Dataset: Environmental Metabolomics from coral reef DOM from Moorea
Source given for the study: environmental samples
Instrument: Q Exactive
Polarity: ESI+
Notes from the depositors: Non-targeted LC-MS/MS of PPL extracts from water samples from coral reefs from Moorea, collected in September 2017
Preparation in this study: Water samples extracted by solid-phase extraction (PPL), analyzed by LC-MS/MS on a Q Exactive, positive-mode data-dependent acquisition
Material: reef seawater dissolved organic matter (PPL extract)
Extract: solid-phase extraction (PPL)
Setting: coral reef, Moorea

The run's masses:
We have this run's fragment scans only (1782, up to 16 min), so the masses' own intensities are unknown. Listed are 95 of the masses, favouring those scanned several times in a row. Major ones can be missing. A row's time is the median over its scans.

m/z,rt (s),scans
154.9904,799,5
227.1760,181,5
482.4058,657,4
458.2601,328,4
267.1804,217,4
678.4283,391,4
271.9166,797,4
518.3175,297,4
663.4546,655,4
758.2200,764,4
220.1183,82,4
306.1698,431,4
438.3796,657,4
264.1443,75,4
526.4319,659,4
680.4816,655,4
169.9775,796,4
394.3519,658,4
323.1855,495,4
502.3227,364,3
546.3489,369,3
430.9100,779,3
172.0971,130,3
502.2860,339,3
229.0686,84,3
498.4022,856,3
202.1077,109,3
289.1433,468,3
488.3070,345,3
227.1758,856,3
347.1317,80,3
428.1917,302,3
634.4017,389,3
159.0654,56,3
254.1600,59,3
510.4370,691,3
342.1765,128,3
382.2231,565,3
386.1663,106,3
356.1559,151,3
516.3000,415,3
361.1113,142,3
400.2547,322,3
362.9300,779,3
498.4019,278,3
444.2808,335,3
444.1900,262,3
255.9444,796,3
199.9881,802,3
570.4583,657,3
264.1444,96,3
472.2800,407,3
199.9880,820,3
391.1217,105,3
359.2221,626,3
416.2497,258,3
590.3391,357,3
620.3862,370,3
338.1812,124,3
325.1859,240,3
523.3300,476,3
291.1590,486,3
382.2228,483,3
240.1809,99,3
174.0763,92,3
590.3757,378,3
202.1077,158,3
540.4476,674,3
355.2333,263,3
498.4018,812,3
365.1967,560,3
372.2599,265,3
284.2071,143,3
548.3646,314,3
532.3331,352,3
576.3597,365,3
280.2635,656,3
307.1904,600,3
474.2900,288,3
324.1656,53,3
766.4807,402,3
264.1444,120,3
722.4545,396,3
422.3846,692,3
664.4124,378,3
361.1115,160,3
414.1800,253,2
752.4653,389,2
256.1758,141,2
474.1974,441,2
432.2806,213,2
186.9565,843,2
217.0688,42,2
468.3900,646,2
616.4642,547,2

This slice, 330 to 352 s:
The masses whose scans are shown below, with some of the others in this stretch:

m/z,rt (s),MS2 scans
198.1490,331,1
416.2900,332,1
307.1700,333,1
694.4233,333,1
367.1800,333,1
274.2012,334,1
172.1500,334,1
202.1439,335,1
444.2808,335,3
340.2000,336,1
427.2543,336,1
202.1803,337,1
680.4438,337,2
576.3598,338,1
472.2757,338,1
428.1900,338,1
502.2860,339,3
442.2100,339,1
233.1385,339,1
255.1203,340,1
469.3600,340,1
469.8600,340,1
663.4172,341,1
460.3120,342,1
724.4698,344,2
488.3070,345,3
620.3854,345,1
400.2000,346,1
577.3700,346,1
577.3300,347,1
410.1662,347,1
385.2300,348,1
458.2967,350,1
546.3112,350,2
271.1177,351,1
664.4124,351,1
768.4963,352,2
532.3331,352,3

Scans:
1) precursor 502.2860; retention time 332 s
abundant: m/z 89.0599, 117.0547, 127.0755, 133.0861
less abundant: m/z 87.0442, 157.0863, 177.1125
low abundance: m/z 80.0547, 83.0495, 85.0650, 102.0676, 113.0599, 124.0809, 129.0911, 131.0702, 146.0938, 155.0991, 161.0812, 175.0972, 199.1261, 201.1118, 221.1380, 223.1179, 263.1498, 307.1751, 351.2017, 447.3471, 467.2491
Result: Likely formula C21H40O12 ([M+NH4]+, ion C21H44NO12+). This scan alone may not settle the call. Confidence 0.88.
Peak assignments:
  m/z 87.0442 C4H7O2+
  m/z 89.0599 C4H9O2+
  m/z 113.0599 C6H9O2+
  m/z 117.0547 C5H9O3+
  m/z 127.0755 C7H11O2+
  m/z 129.0911 C7H13O2+
  m/z 133.0861 C6H13O3+
  m/z 157.0863 C8H13O3+
  m/z 161.0812 C7H13O4+
  m/z 175.0972 C8H15O4+
  m/z 177.1125 C8H17O4+
  m/z 201.1118 C10H17O4+
  m/z 223.1179 C9H19O6+
  m/z 263.1498 C12H23O6+
  m/z 307.1751 C14H27O7+
  m/z 351.2017 C16H31O8+
  m/z 467.2491 C21H39O11+

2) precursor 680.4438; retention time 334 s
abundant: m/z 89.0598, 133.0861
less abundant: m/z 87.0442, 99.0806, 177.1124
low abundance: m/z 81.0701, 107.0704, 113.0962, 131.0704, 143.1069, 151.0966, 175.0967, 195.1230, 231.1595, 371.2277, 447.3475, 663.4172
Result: Tentatively OCCOCCOCCOCCOCCOCCOCCCCOCCOCCOCCOCCOCCOCCOCCO or a related isomer (C30H62O15, [M+NH4]+). Confidence 0.52. Likely class: Organooxygen compounds.
Peak assignments:
  m/z 81.0701 C6H9+
  m/z 87.0442 C4H7O2+
  m/z 89.0598 C4H9O2+
  m/z 99.0806 C6H11O+
  m/z 131.0704 C6H11O3+
  m/z 133.0861 C6H13O3+
  m/z 143.1069 C8H15O2+
  m/z 177.1124 C8H17O4+
  m/z 663.4172 C30H63O15+

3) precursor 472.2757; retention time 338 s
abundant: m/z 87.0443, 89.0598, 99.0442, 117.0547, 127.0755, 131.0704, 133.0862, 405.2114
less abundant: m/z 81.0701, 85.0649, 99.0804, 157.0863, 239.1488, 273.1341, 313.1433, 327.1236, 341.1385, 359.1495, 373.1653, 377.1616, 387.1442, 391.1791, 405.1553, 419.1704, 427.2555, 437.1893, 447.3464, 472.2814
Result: Likely formula C20H38O11 ([M+NH4]+, ion C20H42NO11+). This scan alone may not settle the call. Confidence 0.79.
Peak assignments:
  m/z 81.0701 C6H9+
  m/z 85.0649 C5H9O+
  m/z 87.0443 C4H7O2+
  m/z 89.0598 C4H9O2+
  m/z 99.0442 C5H7O2+
  m/z 99.0804 C6H11O+
  m/z 117.0547 C5H9O3+
  m/z 127.0755 C7H11O2+
  m/z 131.0704 C6H11O3+
  m/z 133.0862 C6H13O3+
  m/z 157.0863 C8H13O3+
  m/z 239.1488 C10H23O6+
  m/z 405.2114 C19H33O9+
  m/z 427.2555 C19H39O10+
  m/z 472.2814 C20H42NO11+ (precursor)

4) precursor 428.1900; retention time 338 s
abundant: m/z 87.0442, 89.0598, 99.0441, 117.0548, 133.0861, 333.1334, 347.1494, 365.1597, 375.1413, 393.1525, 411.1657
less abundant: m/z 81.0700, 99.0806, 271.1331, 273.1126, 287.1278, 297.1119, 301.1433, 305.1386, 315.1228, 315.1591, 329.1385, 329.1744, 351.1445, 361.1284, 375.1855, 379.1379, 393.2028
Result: Ion formula C20H30NO9+; adduct and structure open. Confidence 1.00.
Peak assignments:
  m/z 81.0700 C6H9+
  m/z 87.0442 C4H7O2+
  m/z 89.0598 C4H9O2+
  m/z 99.0441 C5H7O2+
  m/z 99.0806 C6H11O+
  m/z 117.0548 C5H9O3+
  m/z 133.0861 C6H13O3+
  m/z 271.1331 C17H19O3+
  m/z 287.1278 C17H19O4+
  m/z 297.1119 C18H17O4+
  m/z 301.1433 C18H21O4+
  m/z 305.1386 C17H21O5+
  m/z 315.1228 C18H19O5+
  m/z 315.1591 C19H23O4+
  m/z 329.1385 C19H21O5+
  m/z 333.1334 C18H21O6+
  m/z 347.1494 C19H23O6+
  m/z 351.1445 C18H23O7+
  m/z 361.1284 C19H21O7+
  m/z 365.1597 C19H25O7+
  m/z 379.1379 C19H23O8+
  m/z 411.1657 C20H27O9+

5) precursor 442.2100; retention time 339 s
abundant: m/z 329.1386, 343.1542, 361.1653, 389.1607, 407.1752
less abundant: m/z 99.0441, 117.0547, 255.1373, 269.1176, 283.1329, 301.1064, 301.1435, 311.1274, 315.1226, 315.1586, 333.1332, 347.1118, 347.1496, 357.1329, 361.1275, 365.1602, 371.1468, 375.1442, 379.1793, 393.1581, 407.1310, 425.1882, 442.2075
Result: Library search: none. No formula scored well. Low-mass fragments fit 117.0547 C5H9O3+, 99.0441 C5H7O2+.

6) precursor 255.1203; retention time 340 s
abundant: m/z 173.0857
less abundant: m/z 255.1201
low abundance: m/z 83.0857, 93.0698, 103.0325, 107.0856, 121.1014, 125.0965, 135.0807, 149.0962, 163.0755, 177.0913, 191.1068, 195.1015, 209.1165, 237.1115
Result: Best ion formula, uncertain: C11H20NaO5+. This scan alone may not settle the call. Some main peaks are unassigned, so the spectrum may be mixed.

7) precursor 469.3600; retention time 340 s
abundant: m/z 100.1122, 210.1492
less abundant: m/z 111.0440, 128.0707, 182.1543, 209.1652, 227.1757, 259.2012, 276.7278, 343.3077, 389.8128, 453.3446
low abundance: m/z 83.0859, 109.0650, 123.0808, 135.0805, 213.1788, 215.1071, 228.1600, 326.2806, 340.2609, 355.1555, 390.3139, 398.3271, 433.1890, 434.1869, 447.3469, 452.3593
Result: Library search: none. No formula scored well. Low-mass fragments fit 135.0805 C9H11O+, 128.0707 C6H10NO2+, 123.0808 C8H11O+, 111.0440 C6H7O2+, 109.0650 C7H9O+, 100.1122 C6H14N+, 83.0859 C6H11+.

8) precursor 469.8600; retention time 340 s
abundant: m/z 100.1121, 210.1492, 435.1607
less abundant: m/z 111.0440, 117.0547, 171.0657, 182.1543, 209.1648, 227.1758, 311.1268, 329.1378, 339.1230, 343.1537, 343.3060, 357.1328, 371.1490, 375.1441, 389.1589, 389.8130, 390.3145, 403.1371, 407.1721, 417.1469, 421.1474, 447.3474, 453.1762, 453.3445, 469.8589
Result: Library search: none. No formula scored well. Low-mass fragments fit 171.0657 C8H11O4+, 117.0547 C5H9O3+, 111.0440 C6H7O2+, 100.1121 C6H14N+.

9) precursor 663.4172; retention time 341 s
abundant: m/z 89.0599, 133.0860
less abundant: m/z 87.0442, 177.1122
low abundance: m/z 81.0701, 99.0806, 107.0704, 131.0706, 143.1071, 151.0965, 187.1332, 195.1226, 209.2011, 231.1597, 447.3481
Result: Comes out with scan 2, and together they fit one molecule, C30H62O15, as [M+NH4]+ there and [M+H]+ here. That would make the ion C30H63O15+.
Peak assignments:
  m/z 81.0701 C6H9+
  m/z 87.0442 C4H7O2+
  m/z 89.0599 C4H9O2+
  m/z 99.0806 C6H11O+
  m/z 131.0706 C6H11O3+
  m/z 133.0860 C6H13O3+
  m/z 143.1071 C8H15O2+
  m/z 177.1122 C8H17O4+
  m/z 231.1597 C12H23O4+

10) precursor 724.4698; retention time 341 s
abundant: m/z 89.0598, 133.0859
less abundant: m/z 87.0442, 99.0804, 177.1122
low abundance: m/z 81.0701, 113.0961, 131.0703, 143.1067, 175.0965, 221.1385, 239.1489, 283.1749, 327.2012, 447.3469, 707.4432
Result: Best ion formula, uncertain: C32H70NO16+. Confidence 0.59.
Peak assignments:
  m/z 81.0701 C6H9+
  m/z 87.0442 C4H7O2+
  m/z 89.0598 C4H9O2+
  m/z 99.0804 C6H11O+
  m/z 131.0703 C6H11O3+
  m/z 133.0859 C6H13O3+
  m/z 143.1067 C8H15O2+
  m/z 177.1122 C8H17O4+
  m/z 707.4432 C32H67O16+
Possible structures for C32H66O16 [M+NH4]+ (probability):
  OCCOCCOCCOCCOCCOCCOCCOCCCCOCCOCCOCCOCCOCCOCCOCCO (in silico) 0.11
  CCOCCOCCOCCOCCOCCOCCOCCOCCOCCOCCOCCOCCOCCOCCOCCO 0.04
  not listed 0.85

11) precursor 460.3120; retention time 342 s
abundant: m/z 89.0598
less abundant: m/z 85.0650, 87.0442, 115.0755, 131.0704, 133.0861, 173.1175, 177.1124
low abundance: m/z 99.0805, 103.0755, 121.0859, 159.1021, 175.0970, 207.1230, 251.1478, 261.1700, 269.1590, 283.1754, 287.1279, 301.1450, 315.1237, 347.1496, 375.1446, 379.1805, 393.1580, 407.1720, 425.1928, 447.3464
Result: Tentatively OCCOCCOCCOCCOCCCCOCCOCCOCCOCCO or a related isomer (C20H42O10, [M+NH4]+). Confidence 0.50.
Peak assignments:
  m/z 85.0650 C5H9O+
  m/z 87.0442 C4H7O2+
  m/z 89.0598 C4H9O2+
  m/z 99.0805 C6H11O+
  m/z 103.0755 C5H11O2+
  m/z 115.0755 C6H11O2+
  m/z 121.0859 C5H13O3+
  m/z 131.0704 C6H11O3+
  m/z 133.0861 C6H13O3+
  m/z 159.1021 C8H15O3+
  m/z 173.1175 C9H17O3+
  m/z 175.0970 C8H15O4+
  m/z 177.1124 C8H17O4+
  m/z 207.1230 C9H19O5+
  m/z 269.1590 C11H25O7+
  m/z 283.1754 C12H27O7+

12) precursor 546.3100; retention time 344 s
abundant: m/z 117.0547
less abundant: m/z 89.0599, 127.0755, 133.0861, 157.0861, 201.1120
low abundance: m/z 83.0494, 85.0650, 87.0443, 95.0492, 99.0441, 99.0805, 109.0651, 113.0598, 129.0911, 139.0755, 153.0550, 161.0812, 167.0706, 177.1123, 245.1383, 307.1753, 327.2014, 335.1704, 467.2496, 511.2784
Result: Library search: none. Candidate ion formulas, none certain: C27H48NO8S+ 0.82. Under C27H48NO8S+: fragment formulas: 245.1383 C12H21O5+, 201.1120 C10H17O4+, 161.0812 C7H13O4+, 157.0861 C8H13O3+, 129.0911 C7H13O2+, 127.0755 C7H11O2+, 117.0547 C5H9O3+, 87.0443 C4H7O2+, 85.0650 C5H9O+.

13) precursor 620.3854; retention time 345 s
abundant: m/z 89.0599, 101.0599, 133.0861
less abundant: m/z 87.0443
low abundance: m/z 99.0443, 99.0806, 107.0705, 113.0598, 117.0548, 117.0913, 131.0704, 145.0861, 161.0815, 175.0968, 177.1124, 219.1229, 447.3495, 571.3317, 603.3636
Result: Tentatively CCOC(=O)CCOCCOCCOCCOCCOCCOCCOCCOCCOCCOCCOCCO (C27H54O14, [M+NH4]+). Confidence 0.51.
Peak assignments:
  m/z 87.0443 C4H7O2+
  m/z 89.0599 C4H9O2+
  m/z 99.0443 C5H7O2+
  m/z 101.0599 C5H9O2+
  m/z 113.0598 C6H9O2+
  m/z 117.0548 C5H9O3+
  m/z 131.0704 C6H11O3+
  m/z 133.0861 C6H13O3+
  m/z 177.1124 C8H17O4+
Possible structures for C27H54O14 [M+NH4]+ (probability):
  CCOC(=O)CCOCCOCCOCCOCCOCCOCCOCCOCCOCCOCCOCCO 0.51
  CCC(=O)OCCOCCOCCOCCOCCOCCOCCOCCOCCOCCOCCOCCO (in silico) 0.03
  not listed 0.46

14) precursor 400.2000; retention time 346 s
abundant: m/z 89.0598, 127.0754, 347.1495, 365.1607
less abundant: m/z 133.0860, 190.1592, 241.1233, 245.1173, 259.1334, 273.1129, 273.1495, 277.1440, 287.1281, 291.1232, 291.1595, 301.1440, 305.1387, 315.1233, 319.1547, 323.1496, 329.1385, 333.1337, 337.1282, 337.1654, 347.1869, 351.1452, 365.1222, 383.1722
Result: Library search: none. No formula scored well. Low-mass fragments fit 133.0860 C6H13O3+, 127.0754 C7H11O2+, 89.0598 C4H9O2+.

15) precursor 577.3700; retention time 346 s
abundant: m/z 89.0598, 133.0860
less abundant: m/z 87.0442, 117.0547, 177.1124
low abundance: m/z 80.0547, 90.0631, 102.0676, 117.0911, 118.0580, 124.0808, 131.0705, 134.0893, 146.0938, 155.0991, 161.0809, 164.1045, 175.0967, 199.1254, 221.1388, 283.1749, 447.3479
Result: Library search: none. Candidate ion formulas, none certain: C28H53N2O10+ 0.35. Low-mass fragments fit 133.0860 C6H13O3+, 117.0547 C5H9O3+, 89.0598 C4H9O2+, 87.0442 C4H7O2+.

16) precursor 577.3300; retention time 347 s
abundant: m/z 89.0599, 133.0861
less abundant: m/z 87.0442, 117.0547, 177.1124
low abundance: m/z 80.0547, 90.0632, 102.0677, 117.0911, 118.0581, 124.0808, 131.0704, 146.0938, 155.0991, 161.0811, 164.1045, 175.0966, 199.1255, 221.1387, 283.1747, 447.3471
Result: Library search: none. Candidate ion formulas, none certain: C32H50O7P+ 0.24. Low-mass fragments fit 133.0861 C6H13O3+, 117.0547 C5H9O3+, 89.0599 C4H9O2+, 87.0442 C4H7O2+.

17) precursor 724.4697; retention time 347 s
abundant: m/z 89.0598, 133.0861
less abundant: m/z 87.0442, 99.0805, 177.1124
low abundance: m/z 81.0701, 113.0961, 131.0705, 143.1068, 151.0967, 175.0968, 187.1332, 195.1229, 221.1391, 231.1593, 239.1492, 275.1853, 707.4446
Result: Best ion formula, uncertain: C32H70NO16+. Confidence 0.59.
Peak assignments:
  m/z 81.0701 C6H9+
  m/z 87.0442 C4H7O2+
  m/z 89.0598 C4H9O2+
  m/z 99.0805 C6H11O+
  m/z 113.0961 C7H13O+
  m/z 131.0705 C6H11O3+
  m/z 133.0861 C6H13O3+
  m/z 143.1068 C8H15O2+
  m/z 177.1124 C8H17O4+
  m/z 231.1593 C12H23O4+
Possible structures for C32H66O16 [M+NH4]+ (probability):
  OCCOCCOCCOCCOCCOCCOCCOCCCCOCCOCCOCCOCCOCCOCCOCCO (in silico) 0.11
  CCOCCOCCOCCOCCOCCOCCOCCOCCOCCOCCOCCOCCOCCOCCOCCO 0.04
  not listed 0.85

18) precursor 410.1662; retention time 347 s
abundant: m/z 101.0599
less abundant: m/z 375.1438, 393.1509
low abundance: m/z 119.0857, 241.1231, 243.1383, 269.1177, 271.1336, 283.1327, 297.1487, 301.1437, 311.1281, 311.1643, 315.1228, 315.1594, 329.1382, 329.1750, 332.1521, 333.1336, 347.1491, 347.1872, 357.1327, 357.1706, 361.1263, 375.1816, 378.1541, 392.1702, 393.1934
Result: Likely formula C16H24O11 ([M+NH4]+, ion C16H28NO11+). Another ion of the same compound would help confirm this. Confidence 0.74.
Peak assignments:
  m/z 101.0599 C5H9O2+
  m/z 119.0857 C9H11+

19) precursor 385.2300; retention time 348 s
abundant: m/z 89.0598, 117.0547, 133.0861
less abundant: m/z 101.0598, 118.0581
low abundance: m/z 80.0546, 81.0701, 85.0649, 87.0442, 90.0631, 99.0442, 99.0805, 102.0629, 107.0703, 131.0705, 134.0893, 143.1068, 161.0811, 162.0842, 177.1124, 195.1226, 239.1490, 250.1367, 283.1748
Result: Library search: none. No formula scored well. Low-mass fragments fit 161.0811 C7H13O4+, 133.0861 C6H13O3+, 117.0547 C5H9O3+, 101.0598 C5H9O2+, 99.0805 C6H11O+, 89.0598 C4H9O2+, 87.0442 C4H7O2+, 81.0701 C6H9+.

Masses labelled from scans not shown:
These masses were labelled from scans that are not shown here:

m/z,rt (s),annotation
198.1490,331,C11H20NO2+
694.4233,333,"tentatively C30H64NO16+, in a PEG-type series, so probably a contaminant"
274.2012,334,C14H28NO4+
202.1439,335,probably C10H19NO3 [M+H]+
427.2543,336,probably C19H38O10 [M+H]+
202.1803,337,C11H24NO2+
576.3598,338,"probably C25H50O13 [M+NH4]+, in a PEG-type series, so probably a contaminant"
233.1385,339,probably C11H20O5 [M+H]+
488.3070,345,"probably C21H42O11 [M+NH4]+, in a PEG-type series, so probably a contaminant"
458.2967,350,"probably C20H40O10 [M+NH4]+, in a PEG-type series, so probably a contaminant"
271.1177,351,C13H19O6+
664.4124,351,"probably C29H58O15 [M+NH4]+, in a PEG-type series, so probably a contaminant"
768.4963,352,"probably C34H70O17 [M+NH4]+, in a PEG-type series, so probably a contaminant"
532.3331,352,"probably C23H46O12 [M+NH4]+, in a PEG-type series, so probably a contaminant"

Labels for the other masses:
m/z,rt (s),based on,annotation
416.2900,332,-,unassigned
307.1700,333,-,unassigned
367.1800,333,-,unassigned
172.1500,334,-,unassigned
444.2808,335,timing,probably [M+NH4]+ of the molecule that gives 427.2543 (C19H38O10)
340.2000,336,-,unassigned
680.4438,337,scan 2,"tentatively OCCOCCOCCOCCOCCOCCOCCCCOCCOCCOCCOCCOCCOCCOCCO or an isomer, C30H62O15 [M+NH4]+, usually a lab contaminant"
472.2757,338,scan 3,probably C20H38O11 [M+NH4]+
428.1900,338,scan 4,C20H30NO9+
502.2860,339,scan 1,"probably C21H40O12 [M+NH4]+, in a PEG-type series, so probably a contaminant"
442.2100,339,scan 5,unassigned
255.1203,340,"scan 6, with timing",probably [M+Na]+ of the molecule that gives 233.1385 (C11H20O5)
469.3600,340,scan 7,unassigned
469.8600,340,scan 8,unassigned
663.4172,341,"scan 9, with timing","probably [M+H]+ of the molecule that gives 680.4438 (C30H62O15), usually a lab contaminant"
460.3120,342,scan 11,"tentatively OCCOCCOCCOCCOCCCCOCCOCCOCCOCCO or an isomer, C20H42O10 [M+NH4]+, usually a lab contaminant"
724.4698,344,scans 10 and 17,"tentatively C32H70NO16+, in a PEG-type series, so probably a contaminant"
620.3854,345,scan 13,"tentatively CCOC(=O)CCOCCOCCOCCOCCOCCOCCOCCOCCOCCOCCOCCO, C27H54O14 [M+NH4]+, usually a lab contaminant"
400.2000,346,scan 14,unassigned
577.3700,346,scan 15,unassigned
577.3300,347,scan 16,unassigned
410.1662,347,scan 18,probably C16H24O11 [M+NH4]+
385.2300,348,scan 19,unassigned
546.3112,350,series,"probably an ethoxylated polymer, in a series 44.026 Da apart in neutral mass"

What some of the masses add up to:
- At 336 s, 2 masses probably come from one molecule, C19H38O10: 427.2543 [M+H]+ and 444.2808 [M+NH4]+.
- At 337 s, 2 masses probably come from one molecule, tentatively OCCOCCOCCOCCOCCOCCOCCCCOCCOCCOCCOCCOCCOCCOCCO or an isomer (C30H62O15), usually a lab contaminant: 680.4438 [M+NH4]+ and 663.4172 [M+H]+.
- At 339 s, 2 masses probably come from one molecule, C11H20O5: 233.1385 [M+H]+ and 255.1203 [M+Na]+.